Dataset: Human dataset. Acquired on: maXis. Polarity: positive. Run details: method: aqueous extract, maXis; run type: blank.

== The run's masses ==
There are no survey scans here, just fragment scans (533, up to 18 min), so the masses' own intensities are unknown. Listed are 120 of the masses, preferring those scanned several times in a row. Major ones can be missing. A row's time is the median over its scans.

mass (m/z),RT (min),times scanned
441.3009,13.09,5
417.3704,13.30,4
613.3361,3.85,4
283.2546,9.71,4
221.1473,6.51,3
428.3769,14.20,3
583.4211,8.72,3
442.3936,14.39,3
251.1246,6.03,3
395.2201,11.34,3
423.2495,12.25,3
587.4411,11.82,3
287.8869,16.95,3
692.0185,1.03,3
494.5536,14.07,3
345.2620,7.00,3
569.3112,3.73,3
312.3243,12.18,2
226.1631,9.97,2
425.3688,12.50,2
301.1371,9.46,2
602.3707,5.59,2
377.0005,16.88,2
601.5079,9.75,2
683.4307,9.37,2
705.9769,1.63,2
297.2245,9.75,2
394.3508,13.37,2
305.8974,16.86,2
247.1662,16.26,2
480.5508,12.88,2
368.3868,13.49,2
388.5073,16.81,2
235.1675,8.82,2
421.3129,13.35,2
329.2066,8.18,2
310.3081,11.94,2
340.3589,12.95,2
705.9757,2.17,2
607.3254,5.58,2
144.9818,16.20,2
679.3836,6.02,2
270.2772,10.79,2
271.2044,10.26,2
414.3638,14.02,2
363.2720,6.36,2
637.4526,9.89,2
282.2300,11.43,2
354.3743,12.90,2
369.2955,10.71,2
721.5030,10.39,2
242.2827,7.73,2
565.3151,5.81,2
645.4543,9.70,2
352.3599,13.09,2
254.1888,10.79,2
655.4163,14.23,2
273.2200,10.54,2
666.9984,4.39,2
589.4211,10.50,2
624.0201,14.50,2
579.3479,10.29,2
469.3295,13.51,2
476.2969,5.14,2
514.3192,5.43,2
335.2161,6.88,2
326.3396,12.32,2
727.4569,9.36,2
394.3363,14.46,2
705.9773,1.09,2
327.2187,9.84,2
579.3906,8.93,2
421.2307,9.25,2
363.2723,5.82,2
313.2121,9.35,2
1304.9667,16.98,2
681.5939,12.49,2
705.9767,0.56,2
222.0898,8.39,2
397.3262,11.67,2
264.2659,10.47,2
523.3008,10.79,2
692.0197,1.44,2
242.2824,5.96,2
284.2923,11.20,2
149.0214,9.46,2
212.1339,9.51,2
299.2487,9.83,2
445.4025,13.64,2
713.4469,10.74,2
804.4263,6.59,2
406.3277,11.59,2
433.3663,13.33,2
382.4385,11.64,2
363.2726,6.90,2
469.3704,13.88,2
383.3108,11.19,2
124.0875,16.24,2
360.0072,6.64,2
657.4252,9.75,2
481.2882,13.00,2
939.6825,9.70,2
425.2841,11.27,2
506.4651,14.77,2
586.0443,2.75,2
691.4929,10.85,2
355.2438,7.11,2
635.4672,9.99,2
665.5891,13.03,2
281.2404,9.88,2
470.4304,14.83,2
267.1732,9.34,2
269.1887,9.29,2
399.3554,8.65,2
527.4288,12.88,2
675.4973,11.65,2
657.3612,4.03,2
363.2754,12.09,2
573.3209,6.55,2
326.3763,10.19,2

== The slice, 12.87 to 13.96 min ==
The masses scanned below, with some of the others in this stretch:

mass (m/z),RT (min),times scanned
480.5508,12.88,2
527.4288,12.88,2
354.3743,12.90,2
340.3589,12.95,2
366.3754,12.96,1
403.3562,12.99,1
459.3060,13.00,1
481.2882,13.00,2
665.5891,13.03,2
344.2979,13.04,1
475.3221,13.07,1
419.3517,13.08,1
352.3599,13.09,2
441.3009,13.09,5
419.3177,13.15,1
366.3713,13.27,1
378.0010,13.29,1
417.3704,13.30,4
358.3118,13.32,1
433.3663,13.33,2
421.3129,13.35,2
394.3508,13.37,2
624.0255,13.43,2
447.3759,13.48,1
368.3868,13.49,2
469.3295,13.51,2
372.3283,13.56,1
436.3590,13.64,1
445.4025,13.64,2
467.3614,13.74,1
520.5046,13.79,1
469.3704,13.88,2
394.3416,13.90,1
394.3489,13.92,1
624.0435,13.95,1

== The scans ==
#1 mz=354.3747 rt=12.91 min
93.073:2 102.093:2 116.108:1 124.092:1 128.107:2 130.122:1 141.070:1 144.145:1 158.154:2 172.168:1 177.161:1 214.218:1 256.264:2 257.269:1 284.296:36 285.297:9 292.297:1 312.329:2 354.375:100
Tentatively amylamine-C18:0, CCCCCCCCCCCCCCCCCC(=O)NCCCCC or a related isomer (C23H47NO, [M+H]+).
Assigned peaks: m/z 354.375 C23H48NO+ (precursor); m/z 284.296 C18H38NO+; m/z 256.264 C16H34NO+; m/z 172.168 C10H22NO+; m/z 158.154 C9H20NO+; m/z 128.107 C7H14NO+
Ranked candidates for C23H47NO [M+H]+: amylamine-C18:0, CCCCCCCCCCCCCCCCCC(=O)NCCCCC 0.09; N-(3-methylbutyl)octadecanamide, CCCCCCCCCCCCCCCCCC(=O)NCCC(C)C 0.07; something else 0.84

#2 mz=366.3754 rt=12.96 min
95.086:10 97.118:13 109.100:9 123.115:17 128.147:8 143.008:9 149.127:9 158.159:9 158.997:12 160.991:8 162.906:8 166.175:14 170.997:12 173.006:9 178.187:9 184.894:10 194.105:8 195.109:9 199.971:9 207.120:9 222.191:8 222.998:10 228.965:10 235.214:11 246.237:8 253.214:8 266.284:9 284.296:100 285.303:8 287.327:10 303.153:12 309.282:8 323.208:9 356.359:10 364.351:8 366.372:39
Low-mass fragments fit 149.127 C6H17N2O2+, 95.086 C7H11+. No confident formula. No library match.

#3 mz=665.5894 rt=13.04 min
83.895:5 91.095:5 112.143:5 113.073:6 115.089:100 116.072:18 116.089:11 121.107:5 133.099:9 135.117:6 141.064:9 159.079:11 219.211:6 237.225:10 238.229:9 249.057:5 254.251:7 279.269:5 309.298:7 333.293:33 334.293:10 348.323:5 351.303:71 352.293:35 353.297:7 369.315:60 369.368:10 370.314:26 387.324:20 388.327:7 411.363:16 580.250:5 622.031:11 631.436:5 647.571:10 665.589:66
Low-mass fragments fit 135.117 C10H15+, 116.072 C5H10NO2+. No confident formula. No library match.

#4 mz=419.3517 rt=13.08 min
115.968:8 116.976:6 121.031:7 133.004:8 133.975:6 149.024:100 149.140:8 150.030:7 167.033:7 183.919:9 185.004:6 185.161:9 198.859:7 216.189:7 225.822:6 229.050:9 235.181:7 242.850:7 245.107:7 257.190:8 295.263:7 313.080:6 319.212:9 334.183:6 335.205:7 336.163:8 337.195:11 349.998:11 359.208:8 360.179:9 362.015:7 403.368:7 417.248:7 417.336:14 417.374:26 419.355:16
Tentative composition C27H47O3+.

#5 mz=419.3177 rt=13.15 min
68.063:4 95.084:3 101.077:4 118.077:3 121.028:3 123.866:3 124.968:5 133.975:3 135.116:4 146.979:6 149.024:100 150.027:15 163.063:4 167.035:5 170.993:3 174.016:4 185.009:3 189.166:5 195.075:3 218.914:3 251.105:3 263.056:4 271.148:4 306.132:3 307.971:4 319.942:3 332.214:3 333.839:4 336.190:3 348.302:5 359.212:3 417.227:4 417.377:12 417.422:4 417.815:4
Tentative composition C26H43O4+. This scan alone may not settle the call.
Assigned peaks: m/z 167.035 C8H7O4+; m/z 149.024 C8H5O3+

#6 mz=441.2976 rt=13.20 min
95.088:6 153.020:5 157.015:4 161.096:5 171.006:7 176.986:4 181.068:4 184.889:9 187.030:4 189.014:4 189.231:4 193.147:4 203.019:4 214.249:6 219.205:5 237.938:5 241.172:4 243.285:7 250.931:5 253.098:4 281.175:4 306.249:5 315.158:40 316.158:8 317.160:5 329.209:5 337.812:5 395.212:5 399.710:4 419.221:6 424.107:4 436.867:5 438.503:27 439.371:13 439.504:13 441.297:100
Tentatively Diisononyl phthalate, CC(C)CCCCCCOC(=O)c1ccccc1C(=O)OCCCCCCC(C)C or a related isomer (C26H42O4, [M+Na]+).

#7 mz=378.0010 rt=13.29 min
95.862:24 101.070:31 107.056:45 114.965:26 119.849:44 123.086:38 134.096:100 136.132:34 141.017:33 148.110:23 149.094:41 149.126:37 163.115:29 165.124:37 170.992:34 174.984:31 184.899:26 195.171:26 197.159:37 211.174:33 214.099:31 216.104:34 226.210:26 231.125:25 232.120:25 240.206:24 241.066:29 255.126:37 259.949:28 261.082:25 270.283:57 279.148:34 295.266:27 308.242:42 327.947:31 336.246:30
Low-mass fragments fit 134.096 C9H12N+, 101.070 C4H9N2O+. No confident formula. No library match.

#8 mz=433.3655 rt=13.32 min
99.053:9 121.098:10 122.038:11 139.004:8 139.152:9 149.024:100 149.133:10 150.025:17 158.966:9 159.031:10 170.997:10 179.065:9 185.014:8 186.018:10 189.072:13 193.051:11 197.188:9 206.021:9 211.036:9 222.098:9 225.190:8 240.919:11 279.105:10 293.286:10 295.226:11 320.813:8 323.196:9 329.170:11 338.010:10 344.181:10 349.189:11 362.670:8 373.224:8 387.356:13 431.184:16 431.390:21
Tentative composition C28H49O3+. Some main peaks are unassigned, so the spectrum may be mixed.

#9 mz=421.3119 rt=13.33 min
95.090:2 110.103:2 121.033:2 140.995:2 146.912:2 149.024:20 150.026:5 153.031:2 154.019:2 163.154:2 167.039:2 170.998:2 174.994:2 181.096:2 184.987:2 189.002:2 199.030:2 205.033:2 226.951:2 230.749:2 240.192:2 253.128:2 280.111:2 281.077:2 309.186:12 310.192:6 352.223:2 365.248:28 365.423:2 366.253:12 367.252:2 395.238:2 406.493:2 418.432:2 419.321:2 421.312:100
Mass differences fit C4H8 to 365.248. Low-mass fragments fit 163.154 C6H19N4O+. No confident formula. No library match.

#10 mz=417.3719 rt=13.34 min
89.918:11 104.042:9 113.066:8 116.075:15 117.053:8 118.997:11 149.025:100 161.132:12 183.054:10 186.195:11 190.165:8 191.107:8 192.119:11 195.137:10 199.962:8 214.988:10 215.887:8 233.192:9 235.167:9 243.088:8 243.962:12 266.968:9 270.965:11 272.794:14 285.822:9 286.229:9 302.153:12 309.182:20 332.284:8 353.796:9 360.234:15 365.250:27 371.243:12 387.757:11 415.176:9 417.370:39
Low-mass fragments fit 161.132 C12H17+, 117.053 C5H9O3+. No confident formula. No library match.

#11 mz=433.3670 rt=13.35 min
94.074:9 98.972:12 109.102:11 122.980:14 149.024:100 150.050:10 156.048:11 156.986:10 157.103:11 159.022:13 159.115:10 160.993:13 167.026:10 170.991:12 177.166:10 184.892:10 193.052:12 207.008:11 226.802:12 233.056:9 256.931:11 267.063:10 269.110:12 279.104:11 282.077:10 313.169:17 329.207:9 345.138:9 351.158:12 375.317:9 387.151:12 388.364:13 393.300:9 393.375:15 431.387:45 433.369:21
Tentative composition C28H49O3+. Some main peaks are unassigned, so the spectrum may be mixed.

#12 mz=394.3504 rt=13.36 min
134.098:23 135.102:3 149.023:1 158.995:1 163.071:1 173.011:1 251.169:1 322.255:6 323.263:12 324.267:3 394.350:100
Tentative composition C21H48NO5+. The call may need more than this one scan.

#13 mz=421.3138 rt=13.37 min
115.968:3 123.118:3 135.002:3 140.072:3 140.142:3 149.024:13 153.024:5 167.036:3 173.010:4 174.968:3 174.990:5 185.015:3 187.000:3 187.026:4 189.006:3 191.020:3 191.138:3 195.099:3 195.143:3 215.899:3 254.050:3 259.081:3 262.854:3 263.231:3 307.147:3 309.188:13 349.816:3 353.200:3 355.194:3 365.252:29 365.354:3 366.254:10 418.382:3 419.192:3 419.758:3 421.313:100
Mass differences fit C4H8 to 365.252. Low-mass fragments fit 140.142 C9H18N+, 123.118 C9H15+. No confident formula. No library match.

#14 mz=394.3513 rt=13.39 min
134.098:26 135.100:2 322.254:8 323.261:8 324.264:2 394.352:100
Tentative composition C21H48NO5+. The call may need more than this one scan.

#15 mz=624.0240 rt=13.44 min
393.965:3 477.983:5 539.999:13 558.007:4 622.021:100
Likely inorganic or metal-containing ion. This scan alone may not settle the call.

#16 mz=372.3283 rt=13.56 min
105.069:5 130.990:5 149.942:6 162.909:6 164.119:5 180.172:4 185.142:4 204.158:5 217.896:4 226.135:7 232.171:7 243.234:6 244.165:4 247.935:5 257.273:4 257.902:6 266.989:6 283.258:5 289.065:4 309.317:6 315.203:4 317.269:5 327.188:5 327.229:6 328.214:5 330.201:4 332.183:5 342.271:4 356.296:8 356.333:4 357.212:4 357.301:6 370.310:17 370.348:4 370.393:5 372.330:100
Candidate ion formulas, none certain: C25H42NO+, score 0.12. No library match.

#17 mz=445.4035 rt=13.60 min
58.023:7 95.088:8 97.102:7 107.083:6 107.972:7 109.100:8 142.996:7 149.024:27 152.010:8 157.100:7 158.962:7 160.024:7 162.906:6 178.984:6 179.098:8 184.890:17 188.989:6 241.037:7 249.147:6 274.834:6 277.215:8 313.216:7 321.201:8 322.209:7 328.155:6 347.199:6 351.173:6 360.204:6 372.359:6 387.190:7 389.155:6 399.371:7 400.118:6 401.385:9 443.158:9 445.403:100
Low-mass fragments fit 157.100 C12H13+, 142.996 C5H3O5+. No confident formula. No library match.

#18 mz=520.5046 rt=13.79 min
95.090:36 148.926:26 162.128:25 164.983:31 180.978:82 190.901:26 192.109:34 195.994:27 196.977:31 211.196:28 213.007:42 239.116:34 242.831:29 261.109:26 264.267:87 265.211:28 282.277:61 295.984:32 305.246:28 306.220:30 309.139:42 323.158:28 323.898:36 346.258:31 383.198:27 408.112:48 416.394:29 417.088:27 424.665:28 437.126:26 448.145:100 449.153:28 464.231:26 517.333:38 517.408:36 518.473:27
Cer 18:1;O2/16:0, C34H67NO3, [M+H-H2O]+; ceramide by its class-specific fragments.
Assigned peaks: m/z 282.277 C18H36NO+; m/z 264.267 C18H34N+; m/z 162.128 C11H16N+

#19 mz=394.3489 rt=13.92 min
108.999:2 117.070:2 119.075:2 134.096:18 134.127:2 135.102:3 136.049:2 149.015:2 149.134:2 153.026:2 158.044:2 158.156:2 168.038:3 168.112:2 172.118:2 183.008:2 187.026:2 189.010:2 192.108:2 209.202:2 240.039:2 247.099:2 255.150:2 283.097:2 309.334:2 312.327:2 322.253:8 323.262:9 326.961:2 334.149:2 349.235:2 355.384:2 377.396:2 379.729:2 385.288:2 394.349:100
Tentative composition C28H44N+. The call may need more than this one scan.

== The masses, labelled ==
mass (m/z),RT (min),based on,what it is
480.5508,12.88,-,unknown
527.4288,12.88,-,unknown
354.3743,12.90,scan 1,"tentatively amylamine-C18:0 or an isomer, C23H47NO [M+H]+"
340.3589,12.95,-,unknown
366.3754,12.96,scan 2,unknown
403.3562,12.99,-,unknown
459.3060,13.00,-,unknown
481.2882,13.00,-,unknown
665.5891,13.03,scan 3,unknown
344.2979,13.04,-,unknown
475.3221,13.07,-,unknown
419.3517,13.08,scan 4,tentatively C27H47O3+
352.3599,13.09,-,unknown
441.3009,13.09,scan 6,"tentatively Diisononyl phthalate or an isomer, C26H42O4 [M+Na]+, usually a lab contaminant"
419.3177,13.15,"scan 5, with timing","probably [M+H]+ of the molecule that gives 441.3009 (tentatively Diisononyl phthalate or an isomer), usually a lab contaminant"
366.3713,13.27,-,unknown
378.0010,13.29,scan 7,unknown
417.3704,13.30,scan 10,unknown
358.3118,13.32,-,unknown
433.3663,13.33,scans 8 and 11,tentatively C28H49O3+ (the spectrum may be mixed)
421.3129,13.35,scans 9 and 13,unknown
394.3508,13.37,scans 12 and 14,tentatively C21H48NO5+
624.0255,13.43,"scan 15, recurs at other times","probably an inorganic or metal-containing ion (perhaps background, or a peak's tail)"
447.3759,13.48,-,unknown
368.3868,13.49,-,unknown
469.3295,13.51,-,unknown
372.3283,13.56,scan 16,unknown
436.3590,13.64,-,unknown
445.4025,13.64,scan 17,unknown
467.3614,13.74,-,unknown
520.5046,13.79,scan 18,"Cer 18:1;O2/16:0, C34H67NO3 [M+H-H2O]+"
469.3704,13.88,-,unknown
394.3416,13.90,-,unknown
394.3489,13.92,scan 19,tentatively C28H44N+
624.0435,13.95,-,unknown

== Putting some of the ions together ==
- At 13.09 min, 2 masses probably come from one molecule, tentatively Diisononyl phthalate or an isomer (C26H42O4), usually a lab contaminant: 441.3009 [M+Na]+ and 419.3177 [M+H]+.